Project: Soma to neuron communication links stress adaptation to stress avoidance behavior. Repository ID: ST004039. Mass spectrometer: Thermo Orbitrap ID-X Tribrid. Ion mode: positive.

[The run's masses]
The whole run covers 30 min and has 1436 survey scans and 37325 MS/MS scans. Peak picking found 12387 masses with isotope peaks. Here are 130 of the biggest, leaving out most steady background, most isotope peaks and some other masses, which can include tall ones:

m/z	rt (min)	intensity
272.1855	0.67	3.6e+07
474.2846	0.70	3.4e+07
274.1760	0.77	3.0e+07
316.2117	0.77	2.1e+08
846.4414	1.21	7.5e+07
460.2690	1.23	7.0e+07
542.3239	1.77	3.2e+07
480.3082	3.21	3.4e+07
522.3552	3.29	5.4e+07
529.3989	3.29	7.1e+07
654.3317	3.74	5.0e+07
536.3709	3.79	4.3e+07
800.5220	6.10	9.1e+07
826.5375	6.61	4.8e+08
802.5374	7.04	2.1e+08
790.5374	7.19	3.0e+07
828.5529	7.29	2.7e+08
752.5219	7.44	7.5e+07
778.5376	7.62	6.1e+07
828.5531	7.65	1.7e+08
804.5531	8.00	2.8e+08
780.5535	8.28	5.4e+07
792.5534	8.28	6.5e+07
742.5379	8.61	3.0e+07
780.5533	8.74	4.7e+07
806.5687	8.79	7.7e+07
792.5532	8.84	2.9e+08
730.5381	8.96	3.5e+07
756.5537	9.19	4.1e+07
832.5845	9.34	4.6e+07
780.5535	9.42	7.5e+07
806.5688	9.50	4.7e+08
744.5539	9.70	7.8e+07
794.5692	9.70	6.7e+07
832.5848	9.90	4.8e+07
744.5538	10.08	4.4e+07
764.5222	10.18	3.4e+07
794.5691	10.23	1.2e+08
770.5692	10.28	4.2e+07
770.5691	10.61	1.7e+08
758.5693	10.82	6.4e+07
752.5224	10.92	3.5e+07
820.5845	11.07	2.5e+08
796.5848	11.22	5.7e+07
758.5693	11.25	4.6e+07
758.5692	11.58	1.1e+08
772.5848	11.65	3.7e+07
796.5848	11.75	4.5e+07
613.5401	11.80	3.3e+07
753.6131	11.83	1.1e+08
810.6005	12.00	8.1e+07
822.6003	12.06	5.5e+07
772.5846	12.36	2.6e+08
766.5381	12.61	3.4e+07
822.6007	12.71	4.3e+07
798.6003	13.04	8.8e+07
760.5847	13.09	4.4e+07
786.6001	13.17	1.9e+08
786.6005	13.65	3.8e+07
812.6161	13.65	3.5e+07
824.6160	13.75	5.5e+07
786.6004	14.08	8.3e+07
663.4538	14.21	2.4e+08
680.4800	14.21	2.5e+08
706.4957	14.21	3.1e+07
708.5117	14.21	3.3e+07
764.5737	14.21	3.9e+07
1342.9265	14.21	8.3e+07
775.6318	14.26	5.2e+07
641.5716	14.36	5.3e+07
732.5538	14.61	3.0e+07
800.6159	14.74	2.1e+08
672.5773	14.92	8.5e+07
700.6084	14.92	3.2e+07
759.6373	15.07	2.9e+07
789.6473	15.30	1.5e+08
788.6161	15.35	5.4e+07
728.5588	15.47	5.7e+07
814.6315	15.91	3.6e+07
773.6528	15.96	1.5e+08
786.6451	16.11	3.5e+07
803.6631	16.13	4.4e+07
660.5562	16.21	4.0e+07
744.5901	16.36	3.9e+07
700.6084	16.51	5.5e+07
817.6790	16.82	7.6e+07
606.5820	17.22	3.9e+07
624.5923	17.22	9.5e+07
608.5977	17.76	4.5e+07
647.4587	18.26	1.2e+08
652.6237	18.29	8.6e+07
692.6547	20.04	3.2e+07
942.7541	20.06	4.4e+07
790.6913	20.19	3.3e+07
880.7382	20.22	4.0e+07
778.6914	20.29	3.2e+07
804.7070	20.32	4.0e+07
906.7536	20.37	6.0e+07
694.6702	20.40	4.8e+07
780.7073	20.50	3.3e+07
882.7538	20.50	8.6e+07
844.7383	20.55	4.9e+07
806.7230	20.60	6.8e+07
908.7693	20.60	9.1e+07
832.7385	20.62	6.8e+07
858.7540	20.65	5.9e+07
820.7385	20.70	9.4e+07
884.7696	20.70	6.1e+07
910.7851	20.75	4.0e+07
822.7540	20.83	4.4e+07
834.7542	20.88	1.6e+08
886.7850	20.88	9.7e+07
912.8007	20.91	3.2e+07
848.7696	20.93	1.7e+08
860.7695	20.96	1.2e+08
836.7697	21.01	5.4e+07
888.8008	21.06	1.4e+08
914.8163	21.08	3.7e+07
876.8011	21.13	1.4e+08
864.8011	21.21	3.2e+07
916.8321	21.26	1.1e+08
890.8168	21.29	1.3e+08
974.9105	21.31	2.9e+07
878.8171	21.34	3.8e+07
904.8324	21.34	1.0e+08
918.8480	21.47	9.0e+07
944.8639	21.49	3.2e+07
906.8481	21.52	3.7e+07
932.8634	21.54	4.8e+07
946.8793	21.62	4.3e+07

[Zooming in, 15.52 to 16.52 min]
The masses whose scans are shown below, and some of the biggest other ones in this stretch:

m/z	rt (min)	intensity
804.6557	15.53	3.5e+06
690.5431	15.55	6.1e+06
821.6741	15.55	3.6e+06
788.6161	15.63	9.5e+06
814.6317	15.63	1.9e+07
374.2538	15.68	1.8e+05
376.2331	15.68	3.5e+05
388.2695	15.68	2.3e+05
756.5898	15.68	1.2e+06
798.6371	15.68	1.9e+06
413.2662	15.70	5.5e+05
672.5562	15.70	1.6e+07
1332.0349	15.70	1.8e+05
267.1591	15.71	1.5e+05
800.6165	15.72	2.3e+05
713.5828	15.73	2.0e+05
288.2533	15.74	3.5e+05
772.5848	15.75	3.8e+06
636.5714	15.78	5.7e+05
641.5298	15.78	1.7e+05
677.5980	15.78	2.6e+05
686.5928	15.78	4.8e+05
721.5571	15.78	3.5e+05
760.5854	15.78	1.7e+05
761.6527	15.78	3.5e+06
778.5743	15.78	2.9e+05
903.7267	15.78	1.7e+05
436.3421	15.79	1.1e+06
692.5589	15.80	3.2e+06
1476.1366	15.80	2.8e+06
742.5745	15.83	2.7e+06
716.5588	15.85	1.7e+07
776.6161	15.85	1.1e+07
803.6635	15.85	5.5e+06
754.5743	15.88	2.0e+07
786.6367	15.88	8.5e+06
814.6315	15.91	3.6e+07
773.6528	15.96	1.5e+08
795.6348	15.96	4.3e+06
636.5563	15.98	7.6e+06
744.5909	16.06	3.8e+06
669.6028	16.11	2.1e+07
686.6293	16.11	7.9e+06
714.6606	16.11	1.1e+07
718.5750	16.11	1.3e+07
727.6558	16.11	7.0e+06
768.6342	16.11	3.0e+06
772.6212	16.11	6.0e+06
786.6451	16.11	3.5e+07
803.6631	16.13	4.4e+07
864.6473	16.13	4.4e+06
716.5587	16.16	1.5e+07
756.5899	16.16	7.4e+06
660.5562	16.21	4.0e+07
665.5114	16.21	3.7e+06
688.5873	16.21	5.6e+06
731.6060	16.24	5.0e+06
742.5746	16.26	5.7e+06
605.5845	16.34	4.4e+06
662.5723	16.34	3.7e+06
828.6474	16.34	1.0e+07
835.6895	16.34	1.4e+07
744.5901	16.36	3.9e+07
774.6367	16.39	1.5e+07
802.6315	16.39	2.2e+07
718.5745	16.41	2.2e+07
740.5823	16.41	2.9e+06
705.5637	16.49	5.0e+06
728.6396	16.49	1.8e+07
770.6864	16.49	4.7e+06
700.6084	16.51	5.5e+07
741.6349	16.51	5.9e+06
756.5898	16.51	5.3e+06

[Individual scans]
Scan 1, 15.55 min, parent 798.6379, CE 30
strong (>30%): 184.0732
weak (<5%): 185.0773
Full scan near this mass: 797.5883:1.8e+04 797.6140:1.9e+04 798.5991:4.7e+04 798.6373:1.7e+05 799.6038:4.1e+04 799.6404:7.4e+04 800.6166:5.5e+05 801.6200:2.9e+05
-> Lipid: PC O-38:3 (C46H88NO7P, [M+H]+).
Peak assignments: 184.0732 = C5H15NO4P+

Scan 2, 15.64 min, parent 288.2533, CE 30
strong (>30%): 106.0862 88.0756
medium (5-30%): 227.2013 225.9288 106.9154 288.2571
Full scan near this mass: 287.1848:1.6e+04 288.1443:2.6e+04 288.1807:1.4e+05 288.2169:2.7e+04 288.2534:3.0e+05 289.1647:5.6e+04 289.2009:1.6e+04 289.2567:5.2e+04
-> Lauryl diethanolamide, CCCCCCCCCCCC(=O)N(CCO)CCO or a close isomer (C16H33NO3, [M+H]+). Class: Fatty Acyls.
Candidates for C16H33NO3 [M+H]+, with the chance of each: Lauryl diethanolamide, CCCCCCCCCCCC(=O)N(CCO)CCO: 16%; other: 84%
Peak assignments: 106.0862 = C4H12NO2+; 88.0756 = C4H10NO+

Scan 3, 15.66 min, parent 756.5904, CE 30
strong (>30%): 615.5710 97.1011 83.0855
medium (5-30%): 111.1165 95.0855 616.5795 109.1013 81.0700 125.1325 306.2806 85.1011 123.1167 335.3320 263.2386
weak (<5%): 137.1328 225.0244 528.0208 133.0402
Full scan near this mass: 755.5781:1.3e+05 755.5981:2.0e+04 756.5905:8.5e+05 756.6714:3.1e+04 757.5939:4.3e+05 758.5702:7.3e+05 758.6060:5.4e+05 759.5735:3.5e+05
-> C43H83NO7P+; most likely C43H82NO7P as [M+H]+. No structure assigned.
Peak assignments: 616.5795 = C37H79NO3P+; 615.5710 = C41H75O3+; 137.1328 = C10H17+; 125.1325 = C9H17+; 123.1167 = C9H15+; 111.1165 = C8H15+; 109.1013 = C8H13+; 97.1011 = C7H13+; 95.0855 = C7H11+; 85.1011 = C6H13+; 83.0855 = C6H11+; 81.0700 = C6H9+

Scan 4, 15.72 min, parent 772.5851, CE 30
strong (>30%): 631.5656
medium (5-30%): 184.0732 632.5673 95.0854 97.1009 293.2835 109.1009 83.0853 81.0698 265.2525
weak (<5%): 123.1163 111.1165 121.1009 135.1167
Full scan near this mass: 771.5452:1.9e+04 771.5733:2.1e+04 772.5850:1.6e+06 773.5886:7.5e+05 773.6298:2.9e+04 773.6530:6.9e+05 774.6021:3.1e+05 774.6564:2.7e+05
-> Ion formula C43H83NO8P+; adduct and structure open. Class: Glycerophospholipids.
Peak assignments: 631.5656 = C41H75O4+; 293.2835 = C20H37O+; 265.2525 = C18H33O+; 184.0732 = C5H15NO4P+; 123.1163 = C9H15+; 111.1165 = C8H15+; 109.1009 = C8H13+; 97.1009 = C7H13+; 95.0854 = C7H11+; 83.0853 = C6H11+; 81.0698 = C6H9+

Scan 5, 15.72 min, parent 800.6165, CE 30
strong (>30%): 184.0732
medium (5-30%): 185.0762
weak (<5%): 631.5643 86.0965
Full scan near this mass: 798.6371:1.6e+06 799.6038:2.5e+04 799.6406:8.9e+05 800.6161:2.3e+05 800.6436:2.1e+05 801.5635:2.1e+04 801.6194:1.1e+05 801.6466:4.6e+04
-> Ion formula C45H87NO8P+; adduct and structure open. Class: Glycerophospholipids.
Peak assignments: 184.0732 = C5H15NO4P+

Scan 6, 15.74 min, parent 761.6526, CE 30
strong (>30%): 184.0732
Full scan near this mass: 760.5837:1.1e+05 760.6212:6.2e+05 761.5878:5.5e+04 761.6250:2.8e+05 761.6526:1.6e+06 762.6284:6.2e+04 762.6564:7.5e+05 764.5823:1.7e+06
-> C43H90N2O6P+; most likely C43H89N2O6P as [M+H]+. No structure assigned. Class: Sphingolipids.
Peak assignments: 184.0732 = C5H15NO4P+

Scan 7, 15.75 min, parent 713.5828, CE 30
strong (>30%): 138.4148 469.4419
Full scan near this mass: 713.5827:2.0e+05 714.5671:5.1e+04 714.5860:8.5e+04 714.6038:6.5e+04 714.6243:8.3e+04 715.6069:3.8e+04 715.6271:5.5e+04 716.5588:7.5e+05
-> Tentative composition C44H77N2O5+. Another ion of the same compound would help confirm this. Some main peaks are unassigned, so the spectrum may be mixed.

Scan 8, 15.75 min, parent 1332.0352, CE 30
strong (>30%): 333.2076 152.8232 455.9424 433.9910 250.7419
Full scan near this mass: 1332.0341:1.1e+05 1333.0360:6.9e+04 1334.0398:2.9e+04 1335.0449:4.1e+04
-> Tentative composition C84H140NaO10+. Another ion of the same compound would help confirm this. Some main peaks are unassigned, so the spectrum may be mixed.

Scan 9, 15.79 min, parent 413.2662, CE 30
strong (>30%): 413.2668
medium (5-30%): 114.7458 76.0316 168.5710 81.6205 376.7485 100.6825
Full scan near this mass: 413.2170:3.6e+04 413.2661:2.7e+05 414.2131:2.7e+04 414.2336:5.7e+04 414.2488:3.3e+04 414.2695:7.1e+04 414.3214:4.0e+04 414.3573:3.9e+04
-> Ion formula C24H38NaO4+; adduct and structure open. A better scan would help confirm this.

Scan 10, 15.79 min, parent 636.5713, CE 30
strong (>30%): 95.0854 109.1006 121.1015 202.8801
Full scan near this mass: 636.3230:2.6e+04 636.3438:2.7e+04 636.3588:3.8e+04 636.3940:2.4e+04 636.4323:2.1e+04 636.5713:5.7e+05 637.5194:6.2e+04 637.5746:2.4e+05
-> C43H74NO2+; most likely C43H70O2 as [M+NH4]+. No structure assigned.
Candidates for C43H70O2 [M+NH4]+, with the chance of each: CCCCCC=CCC=CCCCCC(=O)OC1CCC2(C)C(=CCC3C2CCC2(C)C(C(C)C=CC(C)C(C)C)CCC32)C1: 29%; CCCCC=CCC=CCCCCC(=O)OC1CCC2(C)C(=CCC3C2CCC2(C)C(C(C)C=CC(CC)C(C)C)CCC32)C1: 3%; other: 68%
Peak assignments: 121.1015 = C9H13+; 109.1006 = C8H13+; 95.0854 = C7H11+

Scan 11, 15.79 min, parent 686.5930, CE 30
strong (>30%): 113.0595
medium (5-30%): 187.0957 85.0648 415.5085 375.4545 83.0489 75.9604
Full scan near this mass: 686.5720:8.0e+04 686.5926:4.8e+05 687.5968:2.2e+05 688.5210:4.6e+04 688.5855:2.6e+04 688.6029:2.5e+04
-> Precursor ion composition C40H80NO7+; no structure assigned.
Peak assignments: 187.0957 = C9H15O4+; 113.0595 = C6H9O2+; 85.0648 = C5H9O+; 83.0489 = C5H7O+

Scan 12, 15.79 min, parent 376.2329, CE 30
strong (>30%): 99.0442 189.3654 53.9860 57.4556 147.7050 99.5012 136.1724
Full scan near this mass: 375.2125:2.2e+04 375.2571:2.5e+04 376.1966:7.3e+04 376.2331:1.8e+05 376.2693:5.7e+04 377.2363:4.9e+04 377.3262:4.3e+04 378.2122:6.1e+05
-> Tentative composition C18H34NO7+. A better scan would help confirm this. Some main peaks are unassigned, so the spectrum may be mixed.

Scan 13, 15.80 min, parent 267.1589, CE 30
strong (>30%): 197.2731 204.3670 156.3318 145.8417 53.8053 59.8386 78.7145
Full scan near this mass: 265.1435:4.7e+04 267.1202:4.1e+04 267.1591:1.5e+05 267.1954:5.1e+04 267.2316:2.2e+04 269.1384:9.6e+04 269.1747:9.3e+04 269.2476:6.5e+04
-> Tentative composition C15H23O4+. A better scan would help confirm this. Some main peaks are unassigned, so the spectrum may be mixed.

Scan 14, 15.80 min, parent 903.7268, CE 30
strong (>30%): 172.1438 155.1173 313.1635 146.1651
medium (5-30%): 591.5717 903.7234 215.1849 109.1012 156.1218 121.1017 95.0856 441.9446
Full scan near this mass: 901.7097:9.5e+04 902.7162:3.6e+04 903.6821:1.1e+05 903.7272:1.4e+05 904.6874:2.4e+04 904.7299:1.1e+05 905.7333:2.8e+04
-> By mass alone: 172.1438 C8H18N3O+, 155.1173 C8H15N2O+, 146.1651 C7H20N3+, 109.1012 C8H13+, 95.0856 C7H11+. No formula scored well. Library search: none.

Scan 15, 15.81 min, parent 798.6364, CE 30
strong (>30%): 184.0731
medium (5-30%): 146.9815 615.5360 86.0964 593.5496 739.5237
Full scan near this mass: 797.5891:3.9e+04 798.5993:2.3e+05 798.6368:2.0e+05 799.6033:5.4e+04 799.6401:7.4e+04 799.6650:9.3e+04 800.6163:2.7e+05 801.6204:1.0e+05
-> C46H89NO7P+; most likely C46H88NO7P as [M+H]+. No structure assigned. Class: Glycerophospholipids.
Peak assignments: 615.5360 = C43H69NO+•; 593.5496 = C38H73O4+; 184.0731 = C5H15NO4P+; 86.0964 = C5H12N+

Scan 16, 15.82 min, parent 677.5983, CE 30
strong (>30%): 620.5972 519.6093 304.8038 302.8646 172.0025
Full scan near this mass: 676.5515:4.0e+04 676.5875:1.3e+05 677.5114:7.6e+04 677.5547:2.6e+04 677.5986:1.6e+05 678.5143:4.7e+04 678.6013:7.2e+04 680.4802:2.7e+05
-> Reads as inorganic or metal-containing ion.

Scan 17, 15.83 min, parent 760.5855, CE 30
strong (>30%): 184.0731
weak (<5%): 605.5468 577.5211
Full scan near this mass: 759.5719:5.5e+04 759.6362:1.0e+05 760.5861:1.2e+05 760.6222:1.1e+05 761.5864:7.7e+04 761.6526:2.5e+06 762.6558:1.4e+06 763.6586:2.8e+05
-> C42H83NO8P+; most likely C42H82NO8P as [M+H]+. No structure assigned. Class: Glycerophospholipids.
Peak assignments: 184.0731 = C5H15NO4P+

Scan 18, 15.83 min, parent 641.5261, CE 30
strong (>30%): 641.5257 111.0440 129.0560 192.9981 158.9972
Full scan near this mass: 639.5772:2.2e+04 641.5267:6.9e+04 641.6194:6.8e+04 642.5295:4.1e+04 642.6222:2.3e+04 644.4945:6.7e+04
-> Tentative composition C43H70NaO2+. Another ion of the same compound would help confirm this.

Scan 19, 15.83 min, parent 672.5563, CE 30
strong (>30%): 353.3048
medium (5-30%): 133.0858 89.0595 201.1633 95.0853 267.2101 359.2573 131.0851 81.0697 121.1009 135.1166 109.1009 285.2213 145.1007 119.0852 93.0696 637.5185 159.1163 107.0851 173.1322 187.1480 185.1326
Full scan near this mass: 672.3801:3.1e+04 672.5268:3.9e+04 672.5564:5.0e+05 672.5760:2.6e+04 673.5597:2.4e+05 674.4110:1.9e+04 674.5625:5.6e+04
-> The fragments point to diacylglycerol: DG 19:1_20:5, C42H70O5, [M+NH4]+.
Peak assignments: 637.5185 = C42H69O4+; 359.2573 = C23H35O3+; 353.3048 = C22H41O3+; 285.2213 = C20H29O+; 267.2101 = C20H27+; 201.1633 = C15H21+; 187.1480 = C14H19+; 185.1326 = C14H17+; 173.1322 = C13H17+; 159.1163 = C12H15+; 145.1007 = C11H13+; 135.1166 = C10H15+; 131.0851 = C10H11+; 121.1009 = C9H13+; 119.0852 = C9H11+; 109.1009 = C8H13+; 107.0851 = C8H11+; 95.0853 = C7H11+; 93.0696 = C7H9+; 81.0697 = C6H9+

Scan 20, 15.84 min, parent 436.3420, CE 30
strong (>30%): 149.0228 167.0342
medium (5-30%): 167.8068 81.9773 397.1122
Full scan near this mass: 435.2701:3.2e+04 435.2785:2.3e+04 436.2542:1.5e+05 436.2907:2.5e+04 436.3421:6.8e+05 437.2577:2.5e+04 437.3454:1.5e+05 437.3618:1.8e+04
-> Ion formula C26H46NO4+; adduct and structure open. Class: Benzene and substituted derivatives.
Candidates for C26H42O4 [M+NH4]+, with the chance of each: Dinonyl phthalate, CCCCCCCCCOC(=O)c1ccccc1C(=O)OCCCCCCCCC: 17%; Octyl decyl phthalate, CCCCCCCCCCOC(=O)c1ccccc1C(=O)OCCCCCCCC: 4%; bis(2-ethylheptyl) benzene-1,2-dicarboxylate, CCCCCC(CC)COC(=O)c1ccccc1C(=O)OCC(CC)CCCCC: 4%; 2-octadecoxycarbonylbenzoic acid, CCCCCCCCCCCCCCCCCCOC(=O)c1ccccc1C(=O)O: 4%; other: 71%
Peak assignments: 167.0342 = C8H7O4+; 149.0228 = C8H5O3+

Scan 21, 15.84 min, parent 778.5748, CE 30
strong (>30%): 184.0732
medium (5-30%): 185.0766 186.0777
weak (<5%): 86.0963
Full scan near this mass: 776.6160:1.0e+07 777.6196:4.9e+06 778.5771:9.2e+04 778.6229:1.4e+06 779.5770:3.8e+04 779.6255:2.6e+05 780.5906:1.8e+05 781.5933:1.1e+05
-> C45H81NO7P+; most likely C45H80NO7P as [M+H]+. No structure assigned.
Peak assignments: 184.0732 = C5H15NO4P+

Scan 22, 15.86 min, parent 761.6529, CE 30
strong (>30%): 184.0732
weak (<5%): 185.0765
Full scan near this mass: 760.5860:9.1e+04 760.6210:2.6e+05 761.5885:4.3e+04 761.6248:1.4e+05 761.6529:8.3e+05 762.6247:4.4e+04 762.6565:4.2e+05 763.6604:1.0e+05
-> C43H90N2O6P+; most likely C43H89N2O6P as [M+H]+. No structure assigned.
Peak assignments: 184.0732 = C5H15NO4P+

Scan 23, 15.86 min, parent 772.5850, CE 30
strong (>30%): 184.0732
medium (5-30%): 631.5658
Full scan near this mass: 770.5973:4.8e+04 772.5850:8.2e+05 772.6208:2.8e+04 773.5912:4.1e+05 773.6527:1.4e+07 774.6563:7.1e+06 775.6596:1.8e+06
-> Ion formula C43H83NO8P+; adduct and structure open.
Peak assignments: 631.5658 = C41H75O4+; 184.0732 = C5H15NO4P+

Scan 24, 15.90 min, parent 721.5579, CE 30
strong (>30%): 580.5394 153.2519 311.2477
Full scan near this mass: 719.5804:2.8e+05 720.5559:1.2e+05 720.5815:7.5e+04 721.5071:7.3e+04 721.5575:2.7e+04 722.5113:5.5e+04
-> Ion formula C39H79NO8P+; adduct and structure open. The selected precursor is its M+1 isotope peak. The spectrum may be mixed.

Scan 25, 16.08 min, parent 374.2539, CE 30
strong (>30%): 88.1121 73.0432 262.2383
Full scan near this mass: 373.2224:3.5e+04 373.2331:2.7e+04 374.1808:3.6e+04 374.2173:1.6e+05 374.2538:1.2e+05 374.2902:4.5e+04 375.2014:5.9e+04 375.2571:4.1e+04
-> Tentative composition C19H36NO6+. A better scan would help confirm this. The spectrum may be mixed.

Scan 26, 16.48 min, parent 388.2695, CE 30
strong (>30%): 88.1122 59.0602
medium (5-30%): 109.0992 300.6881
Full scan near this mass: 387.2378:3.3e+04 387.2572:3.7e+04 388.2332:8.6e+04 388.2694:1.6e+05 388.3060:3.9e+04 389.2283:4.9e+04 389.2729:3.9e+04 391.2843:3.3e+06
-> Tentative composition C20H38NO6+. Another ion of the same compound would help confirm this. The spectrum may be mixed.
Peak assignments: 88.1122 = C5H14N+

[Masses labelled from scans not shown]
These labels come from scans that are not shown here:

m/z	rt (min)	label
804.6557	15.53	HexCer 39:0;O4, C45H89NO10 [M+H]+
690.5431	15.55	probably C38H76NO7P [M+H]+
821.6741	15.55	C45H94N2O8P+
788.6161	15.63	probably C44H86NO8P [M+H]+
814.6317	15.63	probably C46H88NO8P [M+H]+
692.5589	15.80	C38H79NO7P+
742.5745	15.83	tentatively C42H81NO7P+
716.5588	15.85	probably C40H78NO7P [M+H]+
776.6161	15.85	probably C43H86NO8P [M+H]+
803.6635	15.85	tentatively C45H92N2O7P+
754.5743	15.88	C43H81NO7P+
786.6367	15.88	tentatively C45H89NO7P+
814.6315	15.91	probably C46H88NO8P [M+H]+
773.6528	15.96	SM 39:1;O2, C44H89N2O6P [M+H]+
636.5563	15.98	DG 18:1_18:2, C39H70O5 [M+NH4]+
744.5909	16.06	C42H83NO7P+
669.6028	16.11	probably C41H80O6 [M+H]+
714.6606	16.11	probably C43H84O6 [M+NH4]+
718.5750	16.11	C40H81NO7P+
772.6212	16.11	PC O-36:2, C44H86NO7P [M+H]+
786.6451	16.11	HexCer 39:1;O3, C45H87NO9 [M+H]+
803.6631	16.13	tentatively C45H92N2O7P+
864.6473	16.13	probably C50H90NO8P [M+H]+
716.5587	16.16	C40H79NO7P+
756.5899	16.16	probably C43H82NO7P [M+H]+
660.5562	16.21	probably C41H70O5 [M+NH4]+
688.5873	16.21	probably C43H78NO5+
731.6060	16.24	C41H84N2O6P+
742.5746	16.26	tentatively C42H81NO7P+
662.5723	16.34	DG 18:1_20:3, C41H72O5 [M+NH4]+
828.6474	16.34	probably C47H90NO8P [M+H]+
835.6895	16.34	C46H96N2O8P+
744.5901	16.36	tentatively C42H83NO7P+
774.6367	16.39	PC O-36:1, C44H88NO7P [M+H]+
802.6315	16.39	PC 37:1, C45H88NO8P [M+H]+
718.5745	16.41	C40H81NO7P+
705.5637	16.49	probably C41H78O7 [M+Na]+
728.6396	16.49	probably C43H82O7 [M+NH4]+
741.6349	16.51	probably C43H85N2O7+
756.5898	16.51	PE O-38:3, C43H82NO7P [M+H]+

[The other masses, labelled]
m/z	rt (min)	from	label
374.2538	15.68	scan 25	tentatively C19H36NO6+ (the spectrum may be mixed)
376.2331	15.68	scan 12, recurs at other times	tentatively C18H34NO7+ (the spectrum may be mixed) (perhaps background, or a peak's tail)
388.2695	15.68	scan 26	tentatively C20H38NO6+ (the spectrum may be mixed)
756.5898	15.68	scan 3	probably C43H82NO7P [M+H]+
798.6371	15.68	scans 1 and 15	PC O-38:3, C46H88NO7P [M+H]+
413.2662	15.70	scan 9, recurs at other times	probably C24H38NaO4+ (perhaps background, or a peak's tail)
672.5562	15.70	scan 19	DG 19:1_20:5, C42H70O5 [M+NH4]+
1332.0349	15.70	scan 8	tentatively C84H140NaO10+ (the spectrum may be mixed)
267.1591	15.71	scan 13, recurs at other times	tentatively C15H23O4+ (the spectrum may be mixed) (perhaps background, or a peak's tail)
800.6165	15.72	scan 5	C45H87NO8P+
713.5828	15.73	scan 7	tentatively C44H77N2O5+ (the spectrum may be mixed)
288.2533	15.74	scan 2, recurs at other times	Lauryl diethanolamide or an isomer, C16H33NO3 [M+H]+, usually a lab contaminant (perhaps background, or a peak's tail)
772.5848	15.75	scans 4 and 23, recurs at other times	C43H83NO8P+ (perhaps background, or a peak's tail)
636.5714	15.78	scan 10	probably C43H70O2 [M+NH4]+
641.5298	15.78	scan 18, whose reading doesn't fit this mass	no label
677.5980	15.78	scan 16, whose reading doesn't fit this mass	no label
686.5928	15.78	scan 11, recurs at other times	C40H80NO7+ (perhaps background, or a peak's tail)
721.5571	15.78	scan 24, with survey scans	probably an isotope peak of 720.5540
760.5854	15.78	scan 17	probably C42H82NO8P [M+H]+
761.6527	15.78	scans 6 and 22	probably C43H89N2O6P [M+H]+
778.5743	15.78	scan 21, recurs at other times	probably C45H80NO7P [M+H]+ (perhaps background, or a peak's tail)
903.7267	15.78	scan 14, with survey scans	probably an isotope peak of 901.7373
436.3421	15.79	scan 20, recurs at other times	C26H46NO4+ (perhaps background, or a peak's tail)
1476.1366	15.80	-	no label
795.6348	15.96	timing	probably [M+Na]+ of the molecule that gives 773.6528 (SM 39:1;O2)
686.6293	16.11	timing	probably [M+NH4]+ of the molecule that gives 669.6028 (C41H80O6)
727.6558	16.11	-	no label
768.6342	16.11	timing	probably [M+H-H2O]+ of the molecule that gives 786.6451 (HexCer 39:1;O3)
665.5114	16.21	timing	probably [M+Na]+ of the molecule that gives 660.5562 (C41H70O5)
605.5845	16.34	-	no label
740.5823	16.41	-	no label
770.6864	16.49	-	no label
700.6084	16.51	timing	probably [M+NH4]+ of the molecule that gives 705.5637 (C41H78O7)

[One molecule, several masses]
- At 15.96 min, 2 masses probably come from one molecule, SM 39:1;O2 (C44H89N2O6P): 773.6528 [M+H]+ and 795.6348 [M+Na]+.
- At 16.11 min, 2 masses probably come from one molecule, HexCer 39:1;O3 (C45H87NO9): 786.6451 [M+H]+ and 768.6342 [M+H-H2O]+.
- At 16.11 min, 2 masses probably come from one molecule, C41H80O6: 669.6028 [M+H]+ and 686.6293 [M+NH4]+.
- At 16.21 min, 2 masses probably come from one molecule, C41H70O5: 660.5562 [M+NH4]+ and 665.5114 [M+Na]+.
- At 16.49 min, 2 masses probably come from one molecule, C41H78O7: 705.5637 [M+Na]+ and 700.6084 [M+NH4]+.